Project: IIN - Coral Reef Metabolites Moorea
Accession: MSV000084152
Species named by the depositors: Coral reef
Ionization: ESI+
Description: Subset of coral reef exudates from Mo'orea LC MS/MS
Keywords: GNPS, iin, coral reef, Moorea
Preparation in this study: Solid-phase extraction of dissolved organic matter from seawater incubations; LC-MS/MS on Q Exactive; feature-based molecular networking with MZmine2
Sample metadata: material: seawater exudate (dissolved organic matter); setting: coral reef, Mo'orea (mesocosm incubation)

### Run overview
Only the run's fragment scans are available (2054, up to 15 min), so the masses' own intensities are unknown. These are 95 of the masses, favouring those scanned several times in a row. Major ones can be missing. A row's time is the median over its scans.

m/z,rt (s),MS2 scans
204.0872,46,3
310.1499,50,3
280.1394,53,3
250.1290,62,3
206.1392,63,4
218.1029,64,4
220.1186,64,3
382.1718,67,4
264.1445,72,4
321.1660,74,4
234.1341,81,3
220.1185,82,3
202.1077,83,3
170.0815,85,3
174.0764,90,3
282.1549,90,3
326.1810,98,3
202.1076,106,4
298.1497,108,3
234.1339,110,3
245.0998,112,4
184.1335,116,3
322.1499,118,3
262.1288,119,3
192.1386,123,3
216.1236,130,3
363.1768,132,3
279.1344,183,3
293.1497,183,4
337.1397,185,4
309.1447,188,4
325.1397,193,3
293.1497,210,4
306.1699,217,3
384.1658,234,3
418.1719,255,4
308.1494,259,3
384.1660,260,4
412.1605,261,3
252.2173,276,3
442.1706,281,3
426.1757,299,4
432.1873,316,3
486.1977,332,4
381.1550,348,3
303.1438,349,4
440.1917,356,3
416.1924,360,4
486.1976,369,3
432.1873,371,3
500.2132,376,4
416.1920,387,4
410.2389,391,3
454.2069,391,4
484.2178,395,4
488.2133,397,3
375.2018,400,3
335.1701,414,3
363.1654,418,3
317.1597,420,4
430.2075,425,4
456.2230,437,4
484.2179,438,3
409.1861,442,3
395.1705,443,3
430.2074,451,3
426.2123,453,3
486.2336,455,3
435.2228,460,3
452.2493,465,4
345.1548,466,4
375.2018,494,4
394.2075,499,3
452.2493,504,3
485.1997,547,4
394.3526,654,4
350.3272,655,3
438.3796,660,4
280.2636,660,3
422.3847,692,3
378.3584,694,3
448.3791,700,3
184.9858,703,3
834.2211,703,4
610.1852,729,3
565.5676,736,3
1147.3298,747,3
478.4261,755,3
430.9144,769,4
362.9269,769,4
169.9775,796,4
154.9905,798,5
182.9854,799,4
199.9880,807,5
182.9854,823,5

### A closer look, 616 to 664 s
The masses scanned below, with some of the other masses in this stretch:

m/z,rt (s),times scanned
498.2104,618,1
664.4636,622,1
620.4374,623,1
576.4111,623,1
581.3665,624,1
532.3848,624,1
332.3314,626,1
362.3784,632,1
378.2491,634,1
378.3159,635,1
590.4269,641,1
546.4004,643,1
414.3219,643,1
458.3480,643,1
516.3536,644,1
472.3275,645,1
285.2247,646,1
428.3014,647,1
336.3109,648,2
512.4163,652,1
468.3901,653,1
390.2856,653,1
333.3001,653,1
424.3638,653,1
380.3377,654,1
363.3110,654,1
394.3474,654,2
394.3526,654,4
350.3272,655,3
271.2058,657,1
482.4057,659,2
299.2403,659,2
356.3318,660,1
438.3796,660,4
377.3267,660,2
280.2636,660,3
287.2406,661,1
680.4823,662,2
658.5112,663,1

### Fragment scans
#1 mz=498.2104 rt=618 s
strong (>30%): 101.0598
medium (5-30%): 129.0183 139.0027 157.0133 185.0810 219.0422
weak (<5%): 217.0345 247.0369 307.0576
Formula candidates: C20H37NO11P+, score 0.58; C25H33NNaO8+, score 0.36. Assuming C20H37NO11P+: peaks explained: 219.0422 C8H12O5P+, 217.0345 C8H9O7+, 185.0810 C9H13O4+, 157.0133 C6H5O5+, 129.0183 C5H5O4+, 101.0598 C5H9O2+. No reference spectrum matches.

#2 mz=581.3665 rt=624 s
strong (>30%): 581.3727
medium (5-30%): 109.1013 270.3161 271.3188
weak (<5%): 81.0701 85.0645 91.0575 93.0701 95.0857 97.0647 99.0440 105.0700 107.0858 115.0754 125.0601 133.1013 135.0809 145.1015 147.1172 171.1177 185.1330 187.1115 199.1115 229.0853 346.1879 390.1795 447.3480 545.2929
Low-mass fragments fit 147.1172 C11H15+, 145.1015 C11H13+, 135.0809 C9H11O+, 133.1013 C10H13+, 125.0601 C7H9O2+, 115.0754 C6H11O2+, 109.1013 C8H13+, 107.0858 C8H11+, 105.0700 C8H9+, 99.0440 C5H7O2+, 97.0647 C6H9O+, 95.0857 C7H11+, 93.0701 C7H9+, 85.0645 C5H9O+, 81.0701 C6H9+. Formula: undetermined. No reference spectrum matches.

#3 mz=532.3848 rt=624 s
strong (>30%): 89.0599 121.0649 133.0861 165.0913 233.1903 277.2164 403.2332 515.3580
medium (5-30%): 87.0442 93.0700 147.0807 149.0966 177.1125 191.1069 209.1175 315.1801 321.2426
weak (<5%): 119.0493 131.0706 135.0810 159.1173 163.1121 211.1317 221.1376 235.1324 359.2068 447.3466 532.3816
Likely CC(C)(C)CC(C)(C)c1ccc(OCCOCCOCCOCCOCCOCCOCCO)cc1 (C28H50O8, [M+NH4]+). Estimated probability 0.74.
Structure candidates for C28H50O8 [M+NH4]+, most likely first: CC(C)(C)CC(C)(C)c1ccc(OCCOCCOCCOCCOCCOCCOCCO)cc1 (74%); other (26%)
Peak assignments: 87.0442 = C4H7O2+; 93.0700 = C7H9+; 121.0649 = C8H9O+; 147.0807 = C10H11O+; 149.0966 = C10H13O+; 165.0913 = C10H13O2+; 191.1069 = C12H15O2+; 209.1175 = C12H17O3+; 233.1903 = C16H25O+ from *CCOc1ccc(C(C)(C)CC(C)(C)C)cc1; 277.2164 = C18H29O2+ from *CCOCCOc1ccc(C(C)(C)CC(C)(C)C)cc1; 315.1801 = C16H27O6+; 403.2332 = C20H35O8+ from *c1ccc(OCCOCCOCCOCCOCCOCCOCCO)cc1; 515.3580 = C28H51O8+ loss of NH3; 532.3816 = C28H54NO8+ (precursor)

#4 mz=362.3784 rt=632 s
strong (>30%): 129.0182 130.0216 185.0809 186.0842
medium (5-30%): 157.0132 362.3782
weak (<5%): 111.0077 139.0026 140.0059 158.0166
Low-mass fragments fit 157.0132 C6H5O5+, 129.0182 C5H5O4+. Formula: undetermined. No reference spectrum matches.

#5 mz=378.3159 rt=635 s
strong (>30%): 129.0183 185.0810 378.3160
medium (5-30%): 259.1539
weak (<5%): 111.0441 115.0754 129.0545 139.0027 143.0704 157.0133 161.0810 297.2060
Low-mass fragments fit 161.0810 C7H13O4+, 157.0133 C6H5O5+, 143.0704 C7H11O3+, 129.0183 C5H5O4+, 111.0441 C6H7O2+. Formula: undetermined. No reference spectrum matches.

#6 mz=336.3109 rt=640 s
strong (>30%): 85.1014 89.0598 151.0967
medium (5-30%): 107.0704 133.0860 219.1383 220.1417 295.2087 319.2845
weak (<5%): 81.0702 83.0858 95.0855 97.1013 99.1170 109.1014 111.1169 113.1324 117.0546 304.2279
Likely Triethylene Glycol Monododecyl Ether, CCCCCCCCCCCCOCCOCCOCCO or a close isomer (C18H38O4, [M+NH4]+). Estimated probability 0.72. Class: Organooxygen compounds.
Peak assignments: 85.1014 = C6H13+; 99.1170 = C7H15+; 107.0704 = C4H11O3+; 151.0967 = C6H15O4+; 319.2845 = C18H39O4+ loss of NH3

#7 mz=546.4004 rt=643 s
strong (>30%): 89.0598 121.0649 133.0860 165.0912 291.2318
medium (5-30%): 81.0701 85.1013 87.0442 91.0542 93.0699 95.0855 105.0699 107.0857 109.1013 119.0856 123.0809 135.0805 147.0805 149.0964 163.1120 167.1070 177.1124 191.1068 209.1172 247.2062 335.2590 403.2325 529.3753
Tentatively CCCCCCCCCc1ccc(OCCOCCOCCOCCOCCOCCOCCO)cc1 or a related isomer (C29H52O8, [M+NH4]+). Estimated probability 0.52.
Structure candidates for C29H52O8 [M+NH4]+, most likely first: CCCCCCCCCc1ccc(OCCOCCOCCOCCOCCOCCOCCO)cc1 (23%); CCCCCCC(C)(C)c1ccc(OCCOCCOCCOCCOCCOCCOCCO)cc1 (11%); CCCCCCCCCc1ccccc1OCCOCCOCCOCCOCCOCCOCCO (5%); CCC(C)CCC(CC)c1ccc(OCCOCCOCCOCCOCCOCCOCCO)cc1 (4%); other (57%)
Peak assignments: 81.0701 = C6H9+; 85.1013 = C6H13+; 87.0442 = C4H7O2+; 91.0542 = C7H7+; 93.0699 = C7H9+; 95.0855 = C7H11+; 105.0699 = C8H9+; 107.0857 = C8H11+; 109.1013 = C8H13+; 119.0856 = C9H11+; 121.0649 = C8H9O+; 123.0809 = C8H11O+; 135.0805 = C9H11O+; 147.0805 = C10H11O+; 149.0964 = C10H13O+; 163.1120 = C11H15O+; 165.0912 = C10H13O2+; 167.1070 = C10H15O2+; 191.1068 = C12H15O2+; 209.1172 = C12H17O3+; 247.2062 = C17H27O+; 291.2318 = C19H31O2+; 403.2325 = C20H35O8+; 529.3753 = C29H53O8+ loss of NH3

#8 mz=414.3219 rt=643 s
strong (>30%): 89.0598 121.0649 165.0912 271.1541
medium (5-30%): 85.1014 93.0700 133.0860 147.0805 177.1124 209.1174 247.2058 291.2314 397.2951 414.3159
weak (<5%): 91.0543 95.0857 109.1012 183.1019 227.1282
C23H44NO5+; most likely C23H40O5 as [M+NH4]+. No structure assigned. Estimated probability 1.00.
Peak assignments: 85.1014 = C6H13+; 93.0700 = C7H9+; 121.0649 = C8H9O+; 147.0805 = C10H11O+; 165.0912 = C10H13O2+; 183.1019 = C10H15O3+; 209.1174 = C12H17O3+; 271.1541 = C14H23O5+; 397.2951 = C23H41O5+ loss of NH3

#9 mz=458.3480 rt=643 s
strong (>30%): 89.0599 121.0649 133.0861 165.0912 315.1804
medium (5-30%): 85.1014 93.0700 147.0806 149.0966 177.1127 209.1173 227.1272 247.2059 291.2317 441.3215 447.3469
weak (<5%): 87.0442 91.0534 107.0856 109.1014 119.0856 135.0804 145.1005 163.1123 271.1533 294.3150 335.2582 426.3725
C25H48NO6+; most likely C25H44O6 as [M+NH4]+. No structure assigned. Estimated probability 1.00.
Structure candidates for C25H44O6 [M+NH4]+, most likely first: CCCCCCC(C)(C)c1ccc(OCCOCCOCCOCCOCCO)cc1 (28%); CCCCCCCCCc1ccc(OCCOCCOCCOCCOCCO)cc1 (14%); other (58%)
Peak assignments: 85.1014 = C6H13+; 87.0442 = C4H7O2+; 93.0700 = C7H9+; 121.0649 = C8H9O+; 135.0804 = C9H11O+; 147.0806 = C10H11O+; 149.0966 = C10H13O+; 165.0912 = C10H13O2+; 209.1173 = C12H17O3+; 227.1272 = C12H19O4+; 247.2059 = C17H27O+; 271.1533 = C14H23O5+; 294.3150 = C20H40N+; 315.1804 = C16H27O6+; 441.3215 = C25H45O6+ loss of NH3

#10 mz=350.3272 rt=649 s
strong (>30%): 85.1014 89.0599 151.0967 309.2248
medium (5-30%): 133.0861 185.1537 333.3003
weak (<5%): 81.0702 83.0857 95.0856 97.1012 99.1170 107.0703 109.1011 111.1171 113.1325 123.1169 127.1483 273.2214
Tentatively 2-[2-(2-tridecoxyethoxy)ethoxy]ethanol, CCCCCCCCCCCCCOCCOCCOCCO or a related isomer (C19H40O4, [M+NH4]+). Estimated probability 0.56.
Peak assignments: 85.1014 = C6H13+; 99.1170 = C7H15+; 107.0703 = C4H11O3+; 151.0967 = C6H15O4+; 185.1537 = C11H21O2+; 333.3003 = C19H41O4+ loss of NH3

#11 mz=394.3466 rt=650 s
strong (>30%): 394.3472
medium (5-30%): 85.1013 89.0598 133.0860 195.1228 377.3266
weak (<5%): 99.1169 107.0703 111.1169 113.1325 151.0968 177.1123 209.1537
Low-mass fragments fit 151.0968 C6H15O4+, 133.0860 C6H13O3+, 107.0703 C4H11O3+, 89.0598 C4H9O2+, 85.1013 C6H13+. Possible markers: 133.0860 (polyethylene glycol unit), 89.0598 (polyethylene glycol unit). Formula: undetermined. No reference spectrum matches.

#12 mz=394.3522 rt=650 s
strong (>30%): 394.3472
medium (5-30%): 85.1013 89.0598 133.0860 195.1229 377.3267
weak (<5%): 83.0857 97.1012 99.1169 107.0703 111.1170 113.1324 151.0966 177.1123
Neutral losses: NH3 to 377.3267. Low-mass fragments fit 151.0966 C6H15O4+, 133.0860 C6H13O3+, 107.0703 C4H11O3+, 89.0598 C4H9O2+, 85.1013 C6H13+. Possible markers: 133.0860 (polyethylene glycol unit), 89.0598 (polyethylene glycol unit). Formula: undetermined. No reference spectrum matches.

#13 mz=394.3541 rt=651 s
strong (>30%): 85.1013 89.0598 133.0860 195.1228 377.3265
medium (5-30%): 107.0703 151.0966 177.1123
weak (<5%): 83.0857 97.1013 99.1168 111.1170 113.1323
Neutral losses: NH3 to 377.3265. Low-mass fragments fit 151.0966 C6H15O4+, 133.0860 C6H13O3+, 107.0703 C4H11O3+, 89.0598 C4H9O2+, 85.1013 C6H13+. Possible markers: 133.0860 (polyethylene glycol unit), 89.0598 (polyethylene glycol unit). Formula: undetermined. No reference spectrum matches.

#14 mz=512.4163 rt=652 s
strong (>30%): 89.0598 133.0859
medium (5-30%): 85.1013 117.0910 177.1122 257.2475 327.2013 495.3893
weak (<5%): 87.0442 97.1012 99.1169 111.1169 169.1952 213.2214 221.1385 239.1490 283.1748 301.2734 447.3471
Likely Dodecylheptaglycol, CCCCCCCCCCCCOCCOCCOCCOCCOCCOCCOCCO or a close isomer (C26H54O8, [M+NH4]+). Estimated probability 0.70.
Peak assignments: 85.1013 = C6H13+; 89.0598 = C4H9O2+; 97.1012 = C7H13+; 117.0910 = C6H13O2+; 133.0859 = C6H13O3+; 177.1122 = C8H17O4+; 257.2475 = C16H33O2+; 327.2013 = C14H31O8+; 495.3893 = C26H55O8+ loss of NH3

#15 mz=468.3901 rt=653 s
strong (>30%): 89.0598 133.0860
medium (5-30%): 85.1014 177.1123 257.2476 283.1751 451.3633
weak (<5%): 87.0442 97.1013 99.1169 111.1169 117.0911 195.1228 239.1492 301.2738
C24H54NO7+; most likely C24H50O7 as [M+NH4]+. No structure assigned. Estimated probability 0.82.
Structure candidates for C24H50O7 [M+NH4]+, most likely first: Hexaethylene glycol monododecyl ether, CCCCCCCCCCCCOCCOCCOCCOCCOCCOCCO (38%); CCCCCCCCCCC(C)OCCOCCOCCOCCOCCOCCO (in silico) (5%); other (57%)
Peak assignments: 85.1014 = C6H13+; 257.2476 = C16H33O2+; 283.1751 = C12H27O7+; 451.3633 = C24H51O7+ loss of NH3

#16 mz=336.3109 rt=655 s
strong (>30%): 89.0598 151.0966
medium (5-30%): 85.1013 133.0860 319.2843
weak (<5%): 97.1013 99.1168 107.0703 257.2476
Likely Triethylene Glycol Monododecyl Ether, CCCCCCCCCCCCOCCOCCOCCO or a close isomer (C18H38O4, [M+NH4]+). Estimated probability 0.72.
Peak assignments: 85.1013 = C6H13+; 107.0703 = C4H11O3+; 151.0966 = C6H15O4+; 319.2843 = C18H39O4+ loss of NH3

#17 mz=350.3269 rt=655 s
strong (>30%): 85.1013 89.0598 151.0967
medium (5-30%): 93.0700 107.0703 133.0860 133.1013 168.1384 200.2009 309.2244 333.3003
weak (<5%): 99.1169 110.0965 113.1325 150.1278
Tentatively 2-[2-(2-tridecoxyethoxy)ethoxy]ethanol, CCCCCCCCCCCCCOCCOCCOCCO or a related isomer (C19H40O4, [M+NH4]+). Estimated probability 0.55. Class: Organooxygen compounds.
Peak assignments: 85.1013 = C6H13+; 93.0700 = C7H9+; 107.0703 = C4H11O3+; 133.1013 = C10H13+; 151.0967 = C6H15O4+; 168.1384 = C10H18NO+; 333.3003 = C19H41O4+ loss of NH3

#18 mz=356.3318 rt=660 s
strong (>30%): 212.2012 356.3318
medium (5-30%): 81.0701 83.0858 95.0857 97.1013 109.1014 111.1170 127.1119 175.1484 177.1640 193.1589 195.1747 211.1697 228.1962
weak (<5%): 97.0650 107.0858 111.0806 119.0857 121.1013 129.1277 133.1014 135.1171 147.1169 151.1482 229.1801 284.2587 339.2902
Low-mass fragments fit 151.1482 C11H19+, 147.1169 C11H15+, 135.1171 C10H15+, 133.1014 C10H13+, 129.1277 C8H17O+, 127.1119 C8H15O+, 121.1013 C9H13+, 119.0857 C9H11+, 111.1170 C8H15+, 111.0806 C7H11O+, 109.1014 C8H13+, 107.0858 C8H11+, 97.1013 C7H13+, 97.0650 C6H9O+, 95.0857 C7H11+, 83.0858 C6H11+, 81.0701 C6H9+. Formula: undetermined. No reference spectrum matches.

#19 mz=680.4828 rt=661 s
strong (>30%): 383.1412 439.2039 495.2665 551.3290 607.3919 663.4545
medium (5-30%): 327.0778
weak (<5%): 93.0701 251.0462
Likely Tris(2,4-di-tert-butylphenyl)phosphate, CC(C)(C)c1ccc(OP(=O)(Oc2ccc(C(C)(C)C)cc2C(C)(C)C)Oc2ccc(C(C)(C)C)cc2C(C)(C)C)c(C(C)(C)C)c1 (C42H63O4P, [M+NH4]+). Estimated probability 0.75.
Structure candidates for C42H63O4P [M+NH4]+, most likely first: Tris(2,4-di-tert-butylphenyl)phosphate, CC(C)(C)c1ccc(OP(=O)(Oc2ccc(C(C)(C)C)cc2C(C)(C)C)Oc2ccc(C(C)(C)C)cc2C(C)(C)C)c(C(C)(C)C)c1 (75%); other (25%)
Peak assignments: 327.0778 = C18H16O4P+; 383.1412 = C22H24O4P+; 439.2039 = C26H32O4P+; 495.2665 = C30H40O4P+; 551.3290 = C34H48O4P+; 607.3919 = C38H56O4P+ loss of C4H11N; 663.4545 = C42H64O4P+ loss of NH3

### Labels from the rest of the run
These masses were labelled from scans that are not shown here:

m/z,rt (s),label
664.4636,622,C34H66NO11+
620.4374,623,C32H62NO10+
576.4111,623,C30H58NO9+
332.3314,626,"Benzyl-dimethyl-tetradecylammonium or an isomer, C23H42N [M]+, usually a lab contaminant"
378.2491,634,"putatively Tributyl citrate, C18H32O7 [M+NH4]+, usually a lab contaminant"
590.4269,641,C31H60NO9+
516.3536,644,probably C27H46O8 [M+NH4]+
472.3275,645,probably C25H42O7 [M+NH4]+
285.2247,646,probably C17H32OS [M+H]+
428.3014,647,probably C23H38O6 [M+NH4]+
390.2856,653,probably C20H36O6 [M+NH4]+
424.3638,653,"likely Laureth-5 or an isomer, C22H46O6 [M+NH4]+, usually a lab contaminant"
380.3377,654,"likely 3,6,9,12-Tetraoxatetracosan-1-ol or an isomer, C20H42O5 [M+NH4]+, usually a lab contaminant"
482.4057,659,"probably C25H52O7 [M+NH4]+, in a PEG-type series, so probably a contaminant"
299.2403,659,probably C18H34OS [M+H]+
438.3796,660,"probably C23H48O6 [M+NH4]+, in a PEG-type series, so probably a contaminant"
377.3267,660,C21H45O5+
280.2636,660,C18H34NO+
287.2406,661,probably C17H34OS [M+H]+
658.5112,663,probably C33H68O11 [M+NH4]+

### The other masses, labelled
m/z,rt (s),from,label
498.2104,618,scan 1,unknown
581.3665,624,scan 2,unknown
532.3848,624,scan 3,"likely CC(C)(C)CC(C)(C)c1ccc(OCCOCCOCCOCCOCCOCCOCCO)cc1, C28H50O8 [M+NH4]+, usually a lab contaminant"
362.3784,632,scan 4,unknown
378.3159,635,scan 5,unknown
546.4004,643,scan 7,"tentatively CCCCCCCCCc1ccc(OCCOCCOCCOCCOCCOCCOCCO)cc1 or an isomer, C29H52O8 [M+NH4]+, usually a lab contaminant"
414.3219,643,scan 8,probably C23H40O5 [M+NH4]+
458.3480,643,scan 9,probably C25H44O6 [M+NH4]+
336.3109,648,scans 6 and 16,"likely Triethylene Glycol Monododecyl Ether or an isomer, C18H38O4 [M+NH4]+, usually a lab contaminant"
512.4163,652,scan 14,"likely Dodecylheptaglycol or an isomer, C26H54O8 [M+NH4]+, usually a lab contaminant"
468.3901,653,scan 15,"probably C24H50O7 [M+NH4]+, in a PEG-type series, so probably a contaminant"
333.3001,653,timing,"probably [M+H]+ of the molecule that gives 350.3272 (tentatively 2-[2-(2-tridecoxyethoxy)ethoxy]ethanol or an isomer), usually a lab contaminant"
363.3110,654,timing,"probably [M+H]+ of the molecule that gives 380.3377 (likely 3,6,9,12-Tetraoxatetracosan-1-ol or an isomer), usually a lab contaminant"
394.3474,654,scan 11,unknown
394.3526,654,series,"likely an ethoxylated polymer, one of a series with steps of C2H4O"
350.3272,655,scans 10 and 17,"tentatively 2-[2-(2-tridecoxyethoxy)ethoxy]ethanol or an isomer, C19H40O4 [M+NH4]+, usually a lab contaminant"
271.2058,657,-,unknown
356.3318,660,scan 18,unknown
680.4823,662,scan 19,"likely Tris(2,4-di-tert-butylphenyl)phosphate, C42H63O4P [M+NH4]+, usually a lab contaminant"

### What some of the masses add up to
- At 654 s, 2 masses probably come from one molecule, likely 3,6,9,12-Tetraoxatetracosan-1-ol or an isomer (C20H42O5), usually a lab contaminant: 380.3377 [M+NH4]+ and 363.3110 [M+H]+.
- At 655 s, 2 masses probably come from one molecule, tentatively 2-[2-(2-tridecoxyethoxy)ethoxy]ethanol or an isomer (C19H40O4), usually a lab contaminant: 350.3272 [M+NH4]+ and 333.3001 [M+H]+.